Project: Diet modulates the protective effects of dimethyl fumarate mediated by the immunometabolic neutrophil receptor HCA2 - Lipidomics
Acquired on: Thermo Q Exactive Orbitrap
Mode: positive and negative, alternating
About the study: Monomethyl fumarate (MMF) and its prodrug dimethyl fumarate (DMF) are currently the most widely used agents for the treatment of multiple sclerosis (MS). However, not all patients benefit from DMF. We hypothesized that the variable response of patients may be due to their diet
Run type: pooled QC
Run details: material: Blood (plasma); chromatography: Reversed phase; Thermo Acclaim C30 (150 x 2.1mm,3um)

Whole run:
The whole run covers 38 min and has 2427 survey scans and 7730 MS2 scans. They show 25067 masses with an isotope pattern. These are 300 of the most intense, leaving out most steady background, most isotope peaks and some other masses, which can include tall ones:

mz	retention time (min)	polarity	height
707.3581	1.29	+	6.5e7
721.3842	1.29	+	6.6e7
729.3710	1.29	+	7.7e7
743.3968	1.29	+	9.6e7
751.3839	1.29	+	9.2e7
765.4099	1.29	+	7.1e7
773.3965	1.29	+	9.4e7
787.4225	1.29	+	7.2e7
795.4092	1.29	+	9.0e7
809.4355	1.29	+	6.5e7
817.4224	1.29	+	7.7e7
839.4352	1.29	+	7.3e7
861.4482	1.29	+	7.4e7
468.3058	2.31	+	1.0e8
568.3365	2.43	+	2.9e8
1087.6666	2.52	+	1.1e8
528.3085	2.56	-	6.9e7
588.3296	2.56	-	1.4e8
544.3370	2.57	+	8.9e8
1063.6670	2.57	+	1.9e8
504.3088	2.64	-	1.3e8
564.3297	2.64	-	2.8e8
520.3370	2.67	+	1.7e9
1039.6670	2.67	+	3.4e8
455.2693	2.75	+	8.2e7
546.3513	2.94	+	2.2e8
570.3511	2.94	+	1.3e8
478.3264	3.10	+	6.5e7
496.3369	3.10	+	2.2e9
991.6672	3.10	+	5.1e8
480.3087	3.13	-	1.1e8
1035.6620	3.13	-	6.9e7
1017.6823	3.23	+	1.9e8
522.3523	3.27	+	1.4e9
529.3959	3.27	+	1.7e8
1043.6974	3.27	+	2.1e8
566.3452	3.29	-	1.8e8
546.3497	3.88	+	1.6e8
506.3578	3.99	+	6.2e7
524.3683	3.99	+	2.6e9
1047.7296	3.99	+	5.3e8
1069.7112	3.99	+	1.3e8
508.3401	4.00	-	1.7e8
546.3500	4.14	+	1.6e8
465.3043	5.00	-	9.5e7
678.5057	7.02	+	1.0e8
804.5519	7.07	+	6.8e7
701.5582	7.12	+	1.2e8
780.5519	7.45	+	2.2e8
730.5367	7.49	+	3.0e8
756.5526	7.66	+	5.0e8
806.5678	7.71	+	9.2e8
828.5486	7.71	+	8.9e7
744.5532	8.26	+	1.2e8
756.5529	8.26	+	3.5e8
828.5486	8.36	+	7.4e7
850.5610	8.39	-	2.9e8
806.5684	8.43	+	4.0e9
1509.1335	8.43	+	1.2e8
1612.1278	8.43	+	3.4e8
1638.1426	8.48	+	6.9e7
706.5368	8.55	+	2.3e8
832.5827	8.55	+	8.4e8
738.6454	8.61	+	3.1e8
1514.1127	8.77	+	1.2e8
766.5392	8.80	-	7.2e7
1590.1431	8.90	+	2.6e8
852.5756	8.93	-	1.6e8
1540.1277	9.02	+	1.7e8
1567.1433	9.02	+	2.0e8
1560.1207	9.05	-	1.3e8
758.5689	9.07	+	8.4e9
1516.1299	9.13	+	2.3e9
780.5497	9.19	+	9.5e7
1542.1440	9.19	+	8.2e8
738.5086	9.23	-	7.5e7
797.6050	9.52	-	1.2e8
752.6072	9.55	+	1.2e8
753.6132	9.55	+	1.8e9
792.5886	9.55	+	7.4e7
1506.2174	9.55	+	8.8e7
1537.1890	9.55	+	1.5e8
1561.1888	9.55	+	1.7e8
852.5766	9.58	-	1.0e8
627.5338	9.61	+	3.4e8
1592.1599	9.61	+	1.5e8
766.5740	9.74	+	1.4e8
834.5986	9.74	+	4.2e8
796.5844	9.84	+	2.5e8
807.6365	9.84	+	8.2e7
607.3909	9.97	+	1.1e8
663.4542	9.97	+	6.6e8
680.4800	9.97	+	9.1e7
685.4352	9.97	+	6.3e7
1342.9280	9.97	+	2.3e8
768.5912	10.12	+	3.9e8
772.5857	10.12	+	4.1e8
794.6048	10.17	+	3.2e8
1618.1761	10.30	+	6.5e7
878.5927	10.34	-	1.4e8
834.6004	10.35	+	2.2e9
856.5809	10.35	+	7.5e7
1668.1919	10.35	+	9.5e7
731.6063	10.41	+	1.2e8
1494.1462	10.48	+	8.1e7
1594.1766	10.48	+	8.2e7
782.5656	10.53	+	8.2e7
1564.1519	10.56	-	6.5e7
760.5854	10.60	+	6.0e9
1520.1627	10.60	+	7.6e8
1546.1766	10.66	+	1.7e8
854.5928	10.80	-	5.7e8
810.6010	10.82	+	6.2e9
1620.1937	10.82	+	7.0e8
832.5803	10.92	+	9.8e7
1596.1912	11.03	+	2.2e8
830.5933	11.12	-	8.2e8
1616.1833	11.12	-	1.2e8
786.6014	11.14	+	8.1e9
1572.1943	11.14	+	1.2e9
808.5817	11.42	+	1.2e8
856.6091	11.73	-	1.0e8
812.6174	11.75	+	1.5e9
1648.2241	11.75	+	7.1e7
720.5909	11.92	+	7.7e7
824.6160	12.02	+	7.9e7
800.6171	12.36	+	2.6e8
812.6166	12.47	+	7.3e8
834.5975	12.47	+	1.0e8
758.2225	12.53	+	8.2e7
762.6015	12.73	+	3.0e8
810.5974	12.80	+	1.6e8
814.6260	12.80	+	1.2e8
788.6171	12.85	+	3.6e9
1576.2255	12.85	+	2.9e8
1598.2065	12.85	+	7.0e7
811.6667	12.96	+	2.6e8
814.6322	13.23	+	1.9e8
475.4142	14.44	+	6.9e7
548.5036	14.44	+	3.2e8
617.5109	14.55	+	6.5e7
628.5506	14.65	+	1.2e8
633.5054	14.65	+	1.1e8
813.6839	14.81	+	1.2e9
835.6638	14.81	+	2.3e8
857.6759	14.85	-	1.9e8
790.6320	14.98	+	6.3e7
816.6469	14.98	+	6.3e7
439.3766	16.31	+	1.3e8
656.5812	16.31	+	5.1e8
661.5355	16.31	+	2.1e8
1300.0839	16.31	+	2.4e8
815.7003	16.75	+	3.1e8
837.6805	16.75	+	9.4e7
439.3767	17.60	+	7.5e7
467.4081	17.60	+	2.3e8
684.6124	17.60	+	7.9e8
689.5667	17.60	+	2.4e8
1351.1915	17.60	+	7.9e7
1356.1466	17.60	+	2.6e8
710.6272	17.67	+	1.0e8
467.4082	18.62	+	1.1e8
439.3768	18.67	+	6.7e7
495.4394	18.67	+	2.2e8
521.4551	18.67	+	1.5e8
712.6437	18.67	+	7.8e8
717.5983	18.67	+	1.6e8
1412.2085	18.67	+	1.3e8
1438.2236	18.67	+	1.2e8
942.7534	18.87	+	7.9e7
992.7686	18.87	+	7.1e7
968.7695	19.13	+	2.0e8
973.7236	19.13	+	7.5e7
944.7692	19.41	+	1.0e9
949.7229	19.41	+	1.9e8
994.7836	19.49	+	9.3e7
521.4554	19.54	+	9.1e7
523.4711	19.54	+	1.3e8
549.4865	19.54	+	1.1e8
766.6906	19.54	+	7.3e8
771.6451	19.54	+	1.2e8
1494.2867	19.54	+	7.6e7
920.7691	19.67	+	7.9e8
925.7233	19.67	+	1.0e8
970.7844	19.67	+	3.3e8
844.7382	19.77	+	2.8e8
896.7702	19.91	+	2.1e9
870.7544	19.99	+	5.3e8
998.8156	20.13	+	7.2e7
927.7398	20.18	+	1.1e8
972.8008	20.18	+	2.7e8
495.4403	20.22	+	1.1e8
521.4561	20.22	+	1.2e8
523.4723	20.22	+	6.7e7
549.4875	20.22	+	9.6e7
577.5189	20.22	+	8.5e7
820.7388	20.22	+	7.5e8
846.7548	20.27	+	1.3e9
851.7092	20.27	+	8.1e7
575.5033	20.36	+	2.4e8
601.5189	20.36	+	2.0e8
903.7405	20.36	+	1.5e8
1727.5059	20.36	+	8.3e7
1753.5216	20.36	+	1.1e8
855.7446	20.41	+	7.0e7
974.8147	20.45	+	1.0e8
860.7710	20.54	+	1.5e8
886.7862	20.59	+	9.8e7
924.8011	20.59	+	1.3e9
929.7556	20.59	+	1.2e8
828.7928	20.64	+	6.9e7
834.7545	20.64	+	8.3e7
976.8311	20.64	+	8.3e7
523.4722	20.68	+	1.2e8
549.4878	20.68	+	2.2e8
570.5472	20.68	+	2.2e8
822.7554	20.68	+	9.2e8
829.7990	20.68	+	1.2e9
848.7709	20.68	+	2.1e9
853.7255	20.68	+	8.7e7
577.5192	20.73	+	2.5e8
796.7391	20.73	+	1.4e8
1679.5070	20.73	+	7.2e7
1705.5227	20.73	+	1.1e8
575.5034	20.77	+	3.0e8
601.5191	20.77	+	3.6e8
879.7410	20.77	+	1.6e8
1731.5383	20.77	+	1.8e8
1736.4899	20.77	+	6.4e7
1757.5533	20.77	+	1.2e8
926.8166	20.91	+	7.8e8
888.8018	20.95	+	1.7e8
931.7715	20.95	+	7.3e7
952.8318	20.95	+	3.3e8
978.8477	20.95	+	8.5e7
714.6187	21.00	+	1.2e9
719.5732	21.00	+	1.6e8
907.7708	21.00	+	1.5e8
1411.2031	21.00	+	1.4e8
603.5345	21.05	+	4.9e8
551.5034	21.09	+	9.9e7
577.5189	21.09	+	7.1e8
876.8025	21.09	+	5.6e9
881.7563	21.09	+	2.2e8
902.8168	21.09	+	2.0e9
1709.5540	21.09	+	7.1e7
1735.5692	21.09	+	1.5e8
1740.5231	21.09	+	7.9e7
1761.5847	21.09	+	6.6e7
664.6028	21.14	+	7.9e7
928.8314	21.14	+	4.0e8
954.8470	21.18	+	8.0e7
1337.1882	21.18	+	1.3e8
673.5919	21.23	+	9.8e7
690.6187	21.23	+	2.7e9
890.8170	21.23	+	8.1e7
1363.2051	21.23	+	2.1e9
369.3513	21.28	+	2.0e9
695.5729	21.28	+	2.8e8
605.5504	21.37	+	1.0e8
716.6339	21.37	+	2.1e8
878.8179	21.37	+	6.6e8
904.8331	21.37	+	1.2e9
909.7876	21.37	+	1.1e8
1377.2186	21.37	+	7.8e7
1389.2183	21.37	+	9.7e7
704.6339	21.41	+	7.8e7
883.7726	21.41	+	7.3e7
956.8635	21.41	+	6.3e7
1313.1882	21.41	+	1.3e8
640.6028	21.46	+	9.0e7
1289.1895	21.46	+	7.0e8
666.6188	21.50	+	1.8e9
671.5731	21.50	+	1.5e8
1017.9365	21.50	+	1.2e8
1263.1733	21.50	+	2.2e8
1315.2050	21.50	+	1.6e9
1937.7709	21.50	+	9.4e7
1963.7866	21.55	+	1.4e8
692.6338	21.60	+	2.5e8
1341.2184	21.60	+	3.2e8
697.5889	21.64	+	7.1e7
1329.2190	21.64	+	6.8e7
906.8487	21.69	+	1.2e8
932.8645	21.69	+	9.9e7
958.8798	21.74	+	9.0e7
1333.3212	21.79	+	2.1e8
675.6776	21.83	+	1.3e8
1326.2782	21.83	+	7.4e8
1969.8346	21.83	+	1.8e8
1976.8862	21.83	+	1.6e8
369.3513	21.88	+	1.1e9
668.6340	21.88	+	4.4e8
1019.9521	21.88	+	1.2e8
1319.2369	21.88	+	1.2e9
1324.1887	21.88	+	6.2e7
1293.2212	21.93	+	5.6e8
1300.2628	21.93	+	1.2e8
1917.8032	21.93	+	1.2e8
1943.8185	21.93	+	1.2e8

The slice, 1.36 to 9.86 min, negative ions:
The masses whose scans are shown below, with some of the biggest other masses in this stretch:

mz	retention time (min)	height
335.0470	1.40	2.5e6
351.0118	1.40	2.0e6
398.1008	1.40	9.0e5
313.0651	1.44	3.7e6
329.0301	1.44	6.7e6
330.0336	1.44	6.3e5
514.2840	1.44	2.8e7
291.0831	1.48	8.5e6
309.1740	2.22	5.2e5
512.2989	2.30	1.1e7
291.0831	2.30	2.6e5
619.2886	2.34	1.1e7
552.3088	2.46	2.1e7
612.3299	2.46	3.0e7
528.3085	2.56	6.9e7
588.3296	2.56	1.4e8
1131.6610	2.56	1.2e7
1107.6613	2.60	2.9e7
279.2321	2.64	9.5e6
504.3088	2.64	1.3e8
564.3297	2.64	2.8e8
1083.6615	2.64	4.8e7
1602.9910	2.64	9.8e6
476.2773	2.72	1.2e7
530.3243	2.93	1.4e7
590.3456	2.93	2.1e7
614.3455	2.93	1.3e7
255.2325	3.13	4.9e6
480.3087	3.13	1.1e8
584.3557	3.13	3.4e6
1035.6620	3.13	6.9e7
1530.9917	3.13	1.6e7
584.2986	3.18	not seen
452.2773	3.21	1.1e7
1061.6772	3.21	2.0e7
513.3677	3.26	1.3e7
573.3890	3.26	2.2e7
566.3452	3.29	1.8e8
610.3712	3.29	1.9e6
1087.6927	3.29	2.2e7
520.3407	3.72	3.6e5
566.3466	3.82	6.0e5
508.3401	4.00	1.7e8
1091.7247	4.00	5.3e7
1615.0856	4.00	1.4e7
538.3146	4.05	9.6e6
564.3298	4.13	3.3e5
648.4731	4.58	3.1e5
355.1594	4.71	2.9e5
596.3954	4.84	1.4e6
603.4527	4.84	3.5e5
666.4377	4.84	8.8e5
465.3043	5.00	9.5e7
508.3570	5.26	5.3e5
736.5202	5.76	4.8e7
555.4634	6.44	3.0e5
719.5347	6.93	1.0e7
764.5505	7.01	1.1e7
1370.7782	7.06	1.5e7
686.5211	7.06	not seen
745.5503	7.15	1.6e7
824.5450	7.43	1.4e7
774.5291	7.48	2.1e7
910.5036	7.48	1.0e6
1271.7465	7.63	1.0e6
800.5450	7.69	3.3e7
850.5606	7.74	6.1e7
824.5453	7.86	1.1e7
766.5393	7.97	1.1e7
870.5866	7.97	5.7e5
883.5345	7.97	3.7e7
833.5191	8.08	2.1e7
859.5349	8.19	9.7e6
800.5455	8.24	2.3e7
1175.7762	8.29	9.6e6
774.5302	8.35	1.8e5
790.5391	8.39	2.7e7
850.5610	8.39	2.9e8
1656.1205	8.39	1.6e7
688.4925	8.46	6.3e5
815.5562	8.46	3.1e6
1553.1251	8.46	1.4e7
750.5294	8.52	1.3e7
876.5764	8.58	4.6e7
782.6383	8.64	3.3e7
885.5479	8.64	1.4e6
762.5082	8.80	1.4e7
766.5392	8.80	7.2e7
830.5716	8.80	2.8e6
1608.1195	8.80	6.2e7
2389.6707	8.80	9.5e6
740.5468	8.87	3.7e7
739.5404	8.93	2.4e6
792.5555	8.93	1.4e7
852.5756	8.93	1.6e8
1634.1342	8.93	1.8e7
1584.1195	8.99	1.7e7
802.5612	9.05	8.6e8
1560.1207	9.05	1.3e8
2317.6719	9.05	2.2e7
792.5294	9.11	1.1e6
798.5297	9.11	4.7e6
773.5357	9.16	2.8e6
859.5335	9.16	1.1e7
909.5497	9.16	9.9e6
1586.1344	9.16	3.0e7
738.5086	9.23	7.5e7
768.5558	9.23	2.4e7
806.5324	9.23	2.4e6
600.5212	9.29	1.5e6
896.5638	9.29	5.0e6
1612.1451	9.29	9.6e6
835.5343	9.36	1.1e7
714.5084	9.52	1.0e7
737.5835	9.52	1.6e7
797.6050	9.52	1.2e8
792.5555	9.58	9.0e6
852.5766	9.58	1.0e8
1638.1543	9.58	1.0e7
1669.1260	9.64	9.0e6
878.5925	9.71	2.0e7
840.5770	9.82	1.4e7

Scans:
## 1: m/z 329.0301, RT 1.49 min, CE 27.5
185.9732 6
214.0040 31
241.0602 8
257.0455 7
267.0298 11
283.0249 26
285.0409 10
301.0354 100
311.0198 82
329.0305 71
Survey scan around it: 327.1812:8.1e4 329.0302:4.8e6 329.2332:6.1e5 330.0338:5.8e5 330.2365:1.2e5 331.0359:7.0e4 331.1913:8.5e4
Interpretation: Composition C16H9O8-; not identified further. A better scan would help confirm this.

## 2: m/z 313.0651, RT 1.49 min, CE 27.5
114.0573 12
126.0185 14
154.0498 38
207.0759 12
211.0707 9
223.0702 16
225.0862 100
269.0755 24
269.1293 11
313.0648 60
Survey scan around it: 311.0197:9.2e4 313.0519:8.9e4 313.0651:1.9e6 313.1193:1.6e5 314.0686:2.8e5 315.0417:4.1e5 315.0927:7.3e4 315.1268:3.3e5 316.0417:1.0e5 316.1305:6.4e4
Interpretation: [M+Na-2H]- of C10H16N2O8, probably EDTA, O=C(O)CN(CCN(CC(=O)O)CC(=O)O)CC(=O)O. This ion alone may not settle the call.

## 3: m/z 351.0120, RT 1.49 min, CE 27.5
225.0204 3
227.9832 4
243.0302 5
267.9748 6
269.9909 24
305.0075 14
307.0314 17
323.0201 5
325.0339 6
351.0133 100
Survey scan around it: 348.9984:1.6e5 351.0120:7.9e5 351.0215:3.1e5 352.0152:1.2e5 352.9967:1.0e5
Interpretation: Composition C16H8NaO8-; not identified further. This ion alone may not settle the call.

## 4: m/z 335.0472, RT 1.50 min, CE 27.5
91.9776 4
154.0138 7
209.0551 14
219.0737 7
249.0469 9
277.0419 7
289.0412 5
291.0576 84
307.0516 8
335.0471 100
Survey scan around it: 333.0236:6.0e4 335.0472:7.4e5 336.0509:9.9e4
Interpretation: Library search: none. No confident formula. Losses from the precursor: CO2 to 291.0576, C3H2O3 to 249.0469.

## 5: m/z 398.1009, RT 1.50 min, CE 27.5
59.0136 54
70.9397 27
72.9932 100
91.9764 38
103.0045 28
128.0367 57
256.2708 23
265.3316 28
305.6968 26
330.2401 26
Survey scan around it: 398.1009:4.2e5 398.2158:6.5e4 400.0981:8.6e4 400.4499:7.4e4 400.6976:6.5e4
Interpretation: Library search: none. Formula candidates: C18H21ClNO7- 0.34. Low-mass fragments fit 103.0045 C3H3O4-, 72.9932 C2HO3-, 59.0136 C2H3O2-.

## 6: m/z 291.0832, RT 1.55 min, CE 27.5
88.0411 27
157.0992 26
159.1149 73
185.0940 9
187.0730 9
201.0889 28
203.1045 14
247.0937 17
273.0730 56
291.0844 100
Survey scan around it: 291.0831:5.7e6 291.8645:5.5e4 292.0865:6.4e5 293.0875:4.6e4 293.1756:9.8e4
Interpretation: Appears at about the same time as scan 2, and together they fit one molecule, C10H16N2O8, as [M+Na-2H]- there and [M-H]- here. C10H16N2O8, seen as [M-H]-. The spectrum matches EDTA, C(C(=O)O)N(CCN(CC(=O)O)CC(=O)O)CC(=O)O (MSI level 2).

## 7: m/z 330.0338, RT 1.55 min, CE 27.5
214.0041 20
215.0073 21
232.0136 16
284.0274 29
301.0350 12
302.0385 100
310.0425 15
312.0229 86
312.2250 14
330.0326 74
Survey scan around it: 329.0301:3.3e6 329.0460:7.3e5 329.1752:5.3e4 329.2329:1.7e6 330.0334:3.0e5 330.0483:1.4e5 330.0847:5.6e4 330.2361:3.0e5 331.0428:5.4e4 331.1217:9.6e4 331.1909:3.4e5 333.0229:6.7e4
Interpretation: Composition C16H9O8-; not identified further. What was isolated is the M+1 isotope of that ion. The spectrum may be mixed.

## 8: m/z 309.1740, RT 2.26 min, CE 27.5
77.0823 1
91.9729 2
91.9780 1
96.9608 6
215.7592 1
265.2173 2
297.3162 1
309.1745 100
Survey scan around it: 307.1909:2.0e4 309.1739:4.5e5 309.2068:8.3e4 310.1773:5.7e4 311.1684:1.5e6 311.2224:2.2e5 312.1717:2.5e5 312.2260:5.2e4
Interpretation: Likely formula C14H30O5S ([M-H]-, ion C14H29O5S-). Class: Organic sulfuric acids and derivatives. A better scan would help confirm this.
Chance of each structure for C14H30O5S [M-H]-: 0.08 C12-ae1s (tentative), CCCCCCCCCCCCOCCOS(=O)(=O)O; 0.08 O=S(=O)(O)OCCCCCCCCCCCCCCO (in silico); 0.07 2-hydroxytetradecyl hydrogen sulfate, CCCCCCCCCCCCC(O)COS(=O)(=O)O; 0.77 something else

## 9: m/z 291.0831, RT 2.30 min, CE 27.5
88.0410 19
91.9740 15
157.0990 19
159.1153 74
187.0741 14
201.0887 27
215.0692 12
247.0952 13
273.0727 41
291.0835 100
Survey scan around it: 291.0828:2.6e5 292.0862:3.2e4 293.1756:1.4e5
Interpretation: Peaks explained: 273.0727 C10H13N2O7-, 201.0887 C8H13N2O4-, 159.1153 C7H15N2O2-, 157.0990 C7H13N2O2-. Tentative: EDTA (C10H16N2O8, [M-H]-), O=C(O)CN(CCN(CC(=O)O)CC(=O)O)CC(=O)O, or a close isomer.

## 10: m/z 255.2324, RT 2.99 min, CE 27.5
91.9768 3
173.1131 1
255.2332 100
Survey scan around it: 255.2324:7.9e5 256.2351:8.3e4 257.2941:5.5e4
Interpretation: Best ion formula, uncertain: C16H31O2-. A better scan would help confirm this.

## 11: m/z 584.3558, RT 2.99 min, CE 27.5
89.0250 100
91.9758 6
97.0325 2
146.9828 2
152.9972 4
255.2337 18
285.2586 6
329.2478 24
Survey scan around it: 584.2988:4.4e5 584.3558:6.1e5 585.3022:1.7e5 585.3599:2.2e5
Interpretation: Best ion formula, uncertain: C27H55NO10P-. This ion alone may not settle the call.

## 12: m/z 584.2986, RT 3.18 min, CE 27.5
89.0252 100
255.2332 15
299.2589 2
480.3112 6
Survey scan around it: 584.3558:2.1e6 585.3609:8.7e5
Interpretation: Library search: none. Formula candidates: C29H47NO9P- 0.60. Top candidate: [M-H]- of C29H48NO9P. Assuming C29H47NO9P-: assigned product ions: 255.2332 C16H31O2-, 89.0252 C3H5O3-.

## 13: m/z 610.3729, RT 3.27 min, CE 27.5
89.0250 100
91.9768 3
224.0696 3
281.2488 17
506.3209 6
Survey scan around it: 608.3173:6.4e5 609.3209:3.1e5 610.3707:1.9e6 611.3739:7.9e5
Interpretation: Best ion formula, uncertain: C29H57NO10P-. This ion alone may not settle the call.

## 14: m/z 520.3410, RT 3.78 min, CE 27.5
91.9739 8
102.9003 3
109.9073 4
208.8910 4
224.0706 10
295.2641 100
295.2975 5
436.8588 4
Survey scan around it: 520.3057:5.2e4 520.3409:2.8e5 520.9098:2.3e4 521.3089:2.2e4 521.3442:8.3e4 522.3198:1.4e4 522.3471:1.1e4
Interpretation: Best ion formula, uncertain: C26H51NO7P-.

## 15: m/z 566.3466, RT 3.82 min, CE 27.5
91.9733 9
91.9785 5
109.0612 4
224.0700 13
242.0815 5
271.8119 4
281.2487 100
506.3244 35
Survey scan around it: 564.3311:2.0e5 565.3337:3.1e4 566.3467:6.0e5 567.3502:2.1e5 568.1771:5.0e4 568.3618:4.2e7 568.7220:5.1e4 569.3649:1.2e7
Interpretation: Peaks explained: 506.3244 C25H49NO7P-, 281.2487 C18H33O2-. Fragments are those of a lysophosphatidylcholine. Mass fits LPC 18:1, C26H52NO7P, as [M+HCOO]-.

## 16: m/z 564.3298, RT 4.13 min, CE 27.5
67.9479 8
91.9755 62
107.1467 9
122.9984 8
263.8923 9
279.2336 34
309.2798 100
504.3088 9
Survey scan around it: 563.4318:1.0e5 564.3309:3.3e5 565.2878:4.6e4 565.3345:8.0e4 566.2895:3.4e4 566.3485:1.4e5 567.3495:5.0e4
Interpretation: [M+HCOO]- of LPC 18:2, C26H50NO7P (rule-based lipid annotation).

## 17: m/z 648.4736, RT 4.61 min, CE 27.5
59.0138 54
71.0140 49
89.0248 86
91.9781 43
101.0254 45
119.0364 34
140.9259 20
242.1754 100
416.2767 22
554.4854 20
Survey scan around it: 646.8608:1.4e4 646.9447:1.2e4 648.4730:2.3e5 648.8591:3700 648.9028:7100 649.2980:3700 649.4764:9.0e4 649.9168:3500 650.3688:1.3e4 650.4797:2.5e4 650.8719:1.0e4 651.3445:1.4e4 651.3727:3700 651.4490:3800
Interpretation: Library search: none. Formula candidates: C40H62N3O4- 0.10. Low-mass fragments fit 101.0254 C4H5O3-, 89.0248 C3H5O3-, 71.0140 C3H3O2-, 59.0138 C2H3O2-. Commonly read as 89.0248 (lactate), though other structures fit.

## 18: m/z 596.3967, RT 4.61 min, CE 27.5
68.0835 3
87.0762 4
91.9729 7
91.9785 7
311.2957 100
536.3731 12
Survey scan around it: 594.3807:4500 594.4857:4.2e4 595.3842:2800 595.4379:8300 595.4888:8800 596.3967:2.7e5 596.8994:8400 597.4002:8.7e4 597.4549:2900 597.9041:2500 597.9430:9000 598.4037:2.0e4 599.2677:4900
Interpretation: Probably LPC 20:0, C28H58NO7P, as [M+HCOO]-.

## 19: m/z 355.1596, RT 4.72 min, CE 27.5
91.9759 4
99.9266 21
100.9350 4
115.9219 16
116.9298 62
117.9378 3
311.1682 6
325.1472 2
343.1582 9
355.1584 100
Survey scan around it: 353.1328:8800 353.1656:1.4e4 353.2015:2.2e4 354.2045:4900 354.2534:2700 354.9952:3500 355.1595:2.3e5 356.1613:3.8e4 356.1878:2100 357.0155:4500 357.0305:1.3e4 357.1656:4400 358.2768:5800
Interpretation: Probably not a sample metabolite as such: iron adduct ion, FeC17H31O4-.

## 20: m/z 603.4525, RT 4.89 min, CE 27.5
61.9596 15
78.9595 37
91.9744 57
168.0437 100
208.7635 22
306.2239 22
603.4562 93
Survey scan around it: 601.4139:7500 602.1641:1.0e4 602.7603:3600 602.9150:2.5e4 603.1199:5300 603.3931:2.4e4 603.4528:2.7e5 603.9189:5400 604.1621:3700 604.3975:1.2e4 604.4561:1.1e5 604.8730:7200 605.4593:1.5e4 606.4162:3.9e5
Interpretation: Peaks explained: 168.0437 C4H11NO4P-, 78.9595 O3P-. Best ion formula, uncertain: C32H64N2O6P-.

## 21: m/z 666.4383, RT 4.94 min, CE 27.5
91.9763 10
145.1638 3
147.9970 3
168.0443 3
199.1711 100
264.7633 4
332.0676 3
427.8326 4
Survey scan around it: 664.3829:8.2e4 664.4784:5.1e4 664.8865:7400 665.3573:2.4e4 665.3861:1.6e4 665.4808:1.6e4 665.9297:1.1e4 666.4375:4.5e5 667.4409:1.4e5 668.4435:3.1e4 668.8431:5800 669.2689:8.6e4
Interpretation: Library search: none. Formula candidates: C33H65NO10P- 0.31.

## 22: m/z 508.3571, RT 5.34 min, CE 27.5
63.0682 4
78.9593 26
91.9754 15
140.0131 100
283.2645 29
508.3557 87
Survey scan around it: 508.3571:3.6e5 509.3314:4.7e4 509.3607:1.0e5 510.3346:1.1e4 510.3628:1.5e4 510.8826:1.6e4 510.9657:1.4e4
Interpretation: [M-H]- of C29H52NO4P; best candidate, uncertain: CC(C)CCCC(C)C1CCC2C3CC=C4CC(OP(=O)(O)OCCN)CCC4(C)C3CCC12C.
Chance of each structure for C29H52NO4P [M-H]-: 0.56 CC(C)CCCC(C)C1CCC2C3CC=C4CC(OP(=O)(O)OCCN)CCC4(C)C3CCC12C; 0.44 something else

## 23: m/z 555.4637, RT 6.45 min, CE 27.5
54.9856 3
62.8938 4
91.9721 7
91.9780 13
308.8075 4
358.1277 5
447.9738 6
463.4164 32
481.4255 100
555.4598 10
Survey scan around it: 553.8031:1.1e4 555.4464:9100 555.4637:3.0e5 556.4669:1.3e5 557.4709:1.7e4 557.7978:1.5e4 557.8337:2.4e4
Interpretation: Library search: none. Formula candidates: C33H63O6- 0.73. Top candidate: [M-H]- of C33H64O6.

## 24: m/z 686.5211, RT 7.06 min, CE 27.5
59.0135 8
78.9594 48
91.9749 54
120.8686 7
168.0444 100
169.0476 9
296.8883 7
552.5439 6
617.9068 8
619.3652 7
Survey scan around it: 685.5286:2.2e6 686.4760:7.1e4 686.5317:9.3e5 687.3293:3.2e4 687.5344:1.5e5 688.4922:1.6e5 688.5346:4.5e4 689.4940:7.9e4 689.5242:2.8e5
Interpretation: Probably HexCer 32:1;O3, C38H73NO9, as [M-H]-. A better scan would help confirm this.

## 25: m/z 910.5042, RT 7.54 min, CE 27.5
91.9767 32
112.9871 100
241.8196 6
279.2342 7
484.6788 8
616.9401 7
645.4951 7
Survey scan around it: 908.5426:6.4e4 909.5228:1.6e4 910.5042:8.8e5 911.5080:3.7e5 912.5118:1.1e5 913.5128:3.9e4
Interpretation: Tentatively the lipid PE 38:5;O2 (C43H76NO10P, [M+CF3COO]-). This ion alone may not settle the call.

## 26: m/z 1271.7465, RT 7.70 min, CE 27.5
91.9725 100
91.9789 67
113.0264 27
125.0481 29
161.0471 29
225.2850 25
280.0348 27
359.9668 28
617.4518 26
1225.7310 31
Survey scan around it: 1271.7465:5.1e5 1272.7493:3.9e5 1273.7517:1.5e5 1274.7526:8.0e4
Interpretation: Best ion formula, uncertain: C61H111N2O25-. A better scan would help confirm this. Much of the strong signal is not assigned to this ion.

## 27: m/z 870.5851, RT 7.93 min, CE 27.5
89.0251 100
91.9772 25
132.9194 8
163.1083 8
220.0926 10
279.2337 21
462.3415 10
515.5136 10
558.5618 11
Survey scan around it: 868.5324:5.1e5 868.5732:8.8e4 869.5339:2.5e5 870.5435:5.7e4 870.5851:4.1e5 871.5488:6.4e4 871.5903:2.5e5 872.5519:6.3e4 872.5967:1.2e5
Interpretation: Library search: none. No confident formula. Low-mass fragments fit 163.1083 C6H15N2O3-, 89.0251 C3H5O3-. Commonly read as 89.0251 (lactate), though other structures fit.

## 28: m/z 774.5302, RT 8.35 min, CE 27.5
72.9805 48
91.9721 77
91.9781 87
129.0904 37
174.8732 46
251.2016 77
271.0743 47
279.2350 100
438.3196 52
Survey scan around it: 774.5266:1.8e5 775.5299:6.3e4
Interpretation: Fragment formulas: 279.2350 C18H31O2-, 271.0743 C12H16O5P-, 251.2016 C16H27O2-. Best ion formula, uncertain: C41H77NO10P-. Much of the strong signal is not assigned to this ion.

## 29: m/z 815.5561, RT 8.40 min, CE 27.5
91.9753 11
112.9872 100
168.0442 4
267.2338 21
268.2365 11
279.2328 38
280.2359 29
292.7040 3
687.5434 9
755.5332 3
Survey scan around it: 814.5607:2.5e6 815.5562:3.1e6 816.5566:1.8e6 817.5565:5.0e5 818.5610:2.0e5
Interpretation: Best ion formula, uncertain: C44H81NO10P-.

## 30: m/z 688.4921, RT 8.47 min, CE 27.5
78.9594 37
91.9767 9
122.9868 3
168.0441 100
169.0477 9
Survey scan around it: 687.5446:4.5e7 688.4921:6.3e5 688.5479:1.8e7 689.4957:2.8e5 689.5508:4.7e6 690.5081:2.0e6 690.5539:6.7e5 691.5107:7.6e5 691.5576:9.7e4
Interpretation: Probably PC 29:1, C37H72NO8P, as [M-H]-. The spectrum may be mixed.

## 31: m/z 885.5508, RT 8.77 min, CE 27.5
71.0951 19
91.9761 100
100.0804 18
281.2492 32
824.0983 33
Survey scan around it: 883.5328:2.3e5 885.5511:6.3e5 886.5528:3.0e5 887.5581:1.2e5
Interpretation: Best ion formula, uncertain: C47H82O13P-.

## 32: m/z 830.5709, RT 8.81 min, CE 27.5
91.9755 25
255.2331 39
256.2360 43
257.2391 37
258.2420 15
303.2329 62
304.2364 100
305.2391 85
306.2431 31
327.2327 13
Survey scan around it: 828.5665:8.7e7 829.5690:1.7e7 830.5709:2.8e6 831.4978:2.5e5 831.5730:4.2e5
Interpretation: Best ion formula, uncertain: C48H81NO8P-. This ion alone may not settle the call.

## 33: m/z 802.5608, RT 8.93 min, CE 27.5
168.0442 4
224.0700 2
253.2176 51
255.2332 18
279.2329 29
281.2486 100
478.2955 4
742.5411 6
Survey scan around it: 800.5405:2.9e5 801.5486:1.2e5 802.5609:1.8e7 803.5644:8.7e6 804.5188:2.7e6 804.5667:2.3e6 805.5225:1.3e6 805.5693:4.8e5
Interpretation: Level 3: PC 34:2 | C42H80NO8P | [M+HCOO]-.

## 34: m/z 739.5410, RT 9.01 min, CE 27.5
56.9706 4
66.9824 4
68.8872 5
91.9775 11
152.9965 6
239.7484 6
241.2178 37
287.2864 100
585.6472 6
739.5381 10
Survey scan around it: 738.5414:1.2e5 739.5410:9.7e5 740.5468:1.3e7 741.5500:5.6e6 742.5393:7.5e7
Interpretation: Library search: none. No confident formula.

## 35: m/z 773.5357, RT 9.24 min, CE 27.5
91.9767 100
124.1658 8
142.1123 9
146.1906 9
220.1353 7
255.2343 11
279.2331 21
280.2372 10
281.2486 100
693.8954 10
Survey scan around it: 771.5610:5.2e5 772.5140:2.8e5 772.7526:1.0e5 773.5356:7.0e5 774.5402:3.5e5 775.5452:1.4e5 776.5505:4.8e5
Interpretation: Likely formula C42H79O10P ([M-H]-, ion C42H78O10P-). A better scan would help confirm this.

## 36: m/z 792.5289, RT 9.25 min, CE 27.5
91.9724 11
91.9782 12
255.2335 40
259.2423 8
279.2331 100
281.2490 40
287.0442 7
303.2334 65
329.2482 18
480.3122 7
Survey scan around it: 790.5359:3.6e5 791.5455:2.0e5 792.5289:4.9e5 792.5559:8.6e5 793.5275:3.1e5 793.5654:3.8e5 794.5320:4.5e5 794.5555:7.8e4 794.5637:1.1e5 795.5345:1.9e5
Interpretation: This mass peaks at the same time as that of scan 33, and the two masses fit one molecule, C42H80NO8P, as [M+HCOO]- there and [M+Cl]- here. Tentatively the lipid PC 34:2 (C42H80NO8P, [M+Cl]-). The spectrum may be mixed.

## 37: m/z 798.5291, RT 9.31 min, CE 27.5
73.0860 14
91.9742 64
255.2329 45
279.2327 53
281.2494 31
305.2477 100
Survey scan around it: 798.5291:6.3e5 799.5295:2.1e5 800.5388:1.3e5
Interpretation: Peaks explained: 305.2477 C20H33O2-, 279.2327 C18H31O2-. Tentatively the lipid PC 34:4 (C42H76NO8P, [M+HCOO]-).

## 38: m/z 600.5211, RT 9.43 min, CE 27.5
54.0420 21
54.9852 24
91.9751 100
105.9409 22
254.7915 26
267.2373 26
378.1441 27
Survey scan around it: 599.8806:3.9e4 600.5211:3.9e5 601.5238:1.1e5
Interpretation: Best ion formula, uncertain: C35H70NO6-. Much of the strong signal is not assigned to this ion.

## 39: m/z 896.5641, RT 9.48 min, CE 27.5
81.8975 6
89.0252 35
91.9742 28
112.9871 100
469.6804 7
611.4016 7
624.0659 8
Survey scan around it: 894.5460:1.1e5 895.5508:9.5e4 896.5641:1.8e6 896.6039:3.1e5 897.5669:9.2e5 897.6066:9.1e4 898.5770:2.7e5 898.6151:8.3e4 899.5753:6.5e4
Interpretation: Best ion formula, uncertain: C48H83NO12P-. This ion alone may not settle the call.

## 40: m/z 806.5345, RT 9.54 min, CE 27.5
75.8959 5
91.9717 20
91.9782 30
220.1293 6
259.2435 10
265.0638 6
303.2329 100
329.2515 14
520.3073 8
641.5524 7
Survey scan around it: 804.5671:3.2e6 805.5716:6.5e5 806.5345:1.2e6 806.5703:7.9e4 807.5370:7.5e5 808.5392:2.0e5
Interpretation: Likely formula C45H78NO9P ([M-H]-, ion C45H77NO9P-).
Chance of each structure for C45H78NO9P [M-H]-: 0.10 CCC=CCC=CCC=CCC=CCCCCCCC(=O)OCC(COP(=O)(O)OCCNC(=O)CCCCCCCCCC=CCCCCCC)OC(C)=O; 0.06 CCCCCC=CCC=CCC=CCC=CCCCC(=O)OC(COC(C)=O)COP(=O)(O)OCCNC(=O)CCCCCCCCCC=CCCCCCC; 0.05 CCC=CCC=CCC=CCC=CCCCCCCC(=O)OCC(COP(=O)(O)OCCNC(=O)CCCCC)OC(=O)CCCCCCCC=CCCCC; 0.79 something else

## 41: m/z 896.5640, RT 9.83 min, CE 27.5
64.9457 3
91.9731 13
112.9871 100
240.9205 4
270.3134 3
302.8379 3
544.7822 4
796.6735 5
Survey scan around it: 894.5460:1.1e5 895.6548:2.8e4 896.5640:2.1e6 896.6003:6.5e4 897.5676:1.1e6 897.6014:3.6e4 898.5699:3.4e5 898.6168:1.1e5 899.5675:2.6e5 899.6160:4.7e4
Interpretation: Best ion formula, uncertain: C48H83NO12P-. This ion alone may not settle the call.

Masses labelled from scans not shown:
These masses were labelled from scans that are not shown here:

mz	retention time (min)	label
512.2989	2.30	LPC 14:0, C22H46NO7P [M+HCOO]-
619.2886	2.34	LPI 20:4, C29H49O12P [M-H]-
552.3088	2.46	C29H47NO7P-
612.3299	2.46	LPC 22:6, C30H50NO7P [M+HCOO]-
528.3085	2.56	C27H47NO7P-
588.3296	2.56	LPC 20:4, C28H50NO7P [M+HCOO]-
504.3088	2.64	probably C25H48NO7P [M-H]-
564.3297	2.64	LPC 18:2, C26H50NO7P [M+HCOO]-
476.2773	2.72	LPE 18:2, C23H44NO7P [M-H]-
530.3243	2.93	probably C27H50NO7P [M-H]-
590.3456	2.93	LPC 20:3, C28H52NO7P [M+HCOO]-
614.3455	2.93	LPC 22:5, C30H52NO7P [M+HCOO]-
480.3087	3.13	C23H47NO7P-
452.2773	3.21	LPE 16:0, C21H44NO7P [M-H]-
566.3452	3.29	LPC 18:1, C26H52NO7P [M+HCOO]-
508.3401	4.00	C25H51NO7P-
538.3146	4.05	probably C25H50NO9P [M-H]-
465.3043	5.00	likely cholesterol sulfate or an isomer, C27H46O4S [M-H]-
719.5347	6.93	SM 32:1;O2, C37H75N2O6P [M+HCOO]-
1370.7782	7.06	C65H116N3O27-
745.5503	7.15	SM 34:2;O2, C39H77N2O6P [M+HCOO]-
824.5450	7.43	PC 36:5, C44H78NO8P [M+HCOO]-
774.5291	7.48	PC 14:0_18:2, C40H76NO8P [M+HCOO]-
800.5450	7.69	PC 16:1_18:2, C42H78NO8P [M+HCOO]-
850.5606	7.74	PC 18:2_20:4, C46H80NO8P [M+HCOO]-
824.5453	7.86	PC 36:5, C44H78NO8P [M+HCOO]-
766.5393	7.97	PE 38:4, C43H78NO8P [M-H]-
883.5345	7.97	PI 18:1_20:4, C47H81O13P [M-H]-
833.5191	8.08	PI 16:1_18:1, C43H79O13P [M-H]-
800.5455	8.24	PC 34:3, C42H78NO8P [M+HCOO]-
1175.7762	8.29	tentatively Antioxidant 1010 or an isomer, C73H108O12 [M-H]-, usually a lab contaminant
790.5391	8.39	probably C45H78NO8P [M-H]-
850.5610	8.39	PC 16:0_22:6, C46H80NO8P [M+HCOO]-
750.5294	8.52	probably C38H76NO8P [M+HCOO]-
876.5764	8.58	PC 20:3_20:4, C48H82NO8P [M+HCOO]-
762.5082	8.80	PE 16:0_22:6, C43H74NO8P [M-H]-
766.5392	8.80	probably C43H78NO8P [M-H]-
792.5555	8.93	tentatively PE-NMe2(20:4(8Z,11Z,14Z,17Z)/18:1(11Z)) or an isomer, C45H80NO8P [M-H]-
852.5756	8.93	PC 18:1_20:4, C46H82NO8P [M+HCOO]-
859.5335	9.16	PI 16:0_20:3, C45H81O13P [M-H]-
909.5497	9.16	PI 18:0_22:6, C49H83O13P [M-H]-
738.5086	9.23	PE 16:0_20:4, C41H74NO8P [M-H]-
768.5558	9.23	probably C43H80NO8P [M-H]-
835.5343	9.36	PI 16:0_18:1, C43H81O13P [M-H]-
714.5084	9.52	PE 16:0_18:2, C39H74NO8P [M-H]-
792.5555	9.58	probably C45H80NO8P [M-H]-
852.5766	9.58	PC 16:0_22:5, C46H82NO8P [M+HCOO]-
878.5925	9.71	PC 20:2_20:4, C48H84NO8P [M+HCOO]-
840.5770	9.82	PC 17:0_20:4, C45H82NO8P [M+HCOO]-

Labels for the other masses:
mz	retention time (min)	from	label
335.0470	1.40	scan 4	not assigned
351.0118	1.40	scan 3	probably C16H8NaO8-
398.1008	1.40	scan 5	not assigned
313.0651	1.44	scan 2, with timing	probably [M+Na-2H]- of the molecule that gives 291.0831 (putatively EDTA), usually a lab contaminant
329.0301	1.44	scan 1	probably C16H9O8-
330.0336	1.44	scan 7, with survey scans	probably an isotope peak of 329.0301
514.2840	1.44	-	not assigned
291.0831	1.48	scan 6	putatively EDTA, C10H16N2O8 [M-H]-, usually a lab contaminant
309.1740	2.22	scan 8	probably C14H30O5S [M-H]-
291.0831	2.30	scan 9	tentatively EDTA or an isomer, C10H16N2O8 [M-H]-, usually a lab contaminant
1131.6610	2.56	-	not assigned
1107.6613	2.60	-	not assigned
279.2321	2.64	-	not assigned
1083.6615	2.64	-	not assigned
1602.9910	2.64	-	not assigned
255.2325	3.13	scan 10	tentatively C16H31O2-
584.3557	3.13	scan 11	tentatively C27H55NO10P-
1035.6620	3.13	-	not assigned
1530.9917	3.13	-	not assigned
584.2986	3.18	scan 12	not assigned
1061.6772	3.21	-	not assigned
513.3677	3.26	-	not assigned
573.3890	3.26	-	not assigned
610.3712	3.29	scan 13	tentatively C29H57NO10P-
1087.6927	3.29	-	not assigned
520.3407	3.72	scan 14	tentatively C26H51NO7P-
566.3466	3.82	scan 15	LPC 18:1, C26H52NO7P [M+HCOO]-
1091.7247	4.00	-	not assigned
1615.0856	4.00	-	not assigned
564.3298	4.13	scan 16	LPC 18:2, C26H50NO7P [M+HCOO]-
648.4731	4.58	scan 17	not assigned
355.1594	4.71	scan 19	probably an iron adduct ion
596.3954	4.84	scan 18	likely LPC 20:0, C28H58NO7P [M+HCOO]-
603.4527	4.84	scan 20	tentatively C32H64N2O6P-
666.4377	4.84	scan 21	not assigned
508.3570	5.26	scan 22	tentatively CC(C)CCCC(C)C1CCC2C3CC=C4CC(OP(=O)(O)OCCN)CCC4(C)C3CCC12C, C29H52NO4P [M-H]-
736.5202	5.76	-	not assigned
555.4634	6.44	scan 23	not assigned
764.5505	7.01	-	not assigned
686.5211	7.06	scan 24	likely HexCer 32:1;O3, C38H73NO9 [M-H]- (not in the survey scan, so doubtful)
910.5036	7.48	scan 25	tentatively PE 38:5;O2, C43H76NO10P [M+CF3COO]-
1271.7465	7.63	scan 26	tentatively C61H111N2O25- (the spectrum may be mixed)
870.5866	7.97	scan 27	not assigned
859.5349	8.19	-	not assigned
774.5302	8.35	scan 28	tentatively C41H77NO10P- (the spectrum may be mixed)
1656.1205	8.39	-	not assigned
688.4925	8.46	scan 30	likely PC 29:1, C37H72NO8P [M-H]- (the spectrum may be mixed)
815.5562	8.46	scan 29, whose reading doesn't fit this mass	not assigned
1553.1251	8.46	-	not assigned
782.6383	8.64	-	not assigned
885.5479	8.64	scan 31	tentatively C47H82O13P-
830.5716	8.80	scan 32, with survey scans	probably an isotope peak of 826.5611, and not the ion that its scan alone suggests
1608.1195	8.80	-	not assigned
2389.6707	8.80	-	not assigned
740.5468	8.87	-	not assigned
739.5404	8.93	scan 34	not assigned
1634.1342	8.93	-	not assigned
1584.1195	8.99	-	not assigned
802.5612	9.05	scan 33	PC 34:2, C42H80NO8P [M+HCOO]-
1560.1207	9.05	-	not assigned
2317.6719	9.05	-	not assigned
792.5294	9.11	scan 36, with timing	probably [M+Cl]- of the molecule that gives 802.5612 (PC 34:2)
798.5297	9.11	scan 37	tentatively PC 34:4, C42H76NO8P [M+HCOO]-
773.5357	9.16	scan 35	probably C42H79O10P [M-H]-
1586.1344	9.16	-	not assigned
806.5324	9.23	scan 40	probably C45H78NO9P [M-H]-
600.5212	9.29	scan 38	tentatively C35H70NO6- (the spectrum may be mixed)
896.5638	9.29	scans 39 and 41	tentatively C48H83NO12P-
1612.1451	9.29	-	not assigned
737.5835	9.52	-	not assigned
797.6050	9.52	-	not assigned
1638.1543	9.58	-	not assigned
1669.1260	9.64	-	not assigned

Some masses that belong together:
- At 1.48 min, 2 masses probably come from one molecule, putatively EDTA (C10H16N2O8), usually a lab contaminant: 291.0831 [M-H]- and 313.0651 [M+Na-2H]-.
- At 9.05 min, 2 masses probably come from one molecule, PC 34:2 (C42H80NO8P): 802.5612 [M+HCOO]- and 792.5294 [M+Cl]-.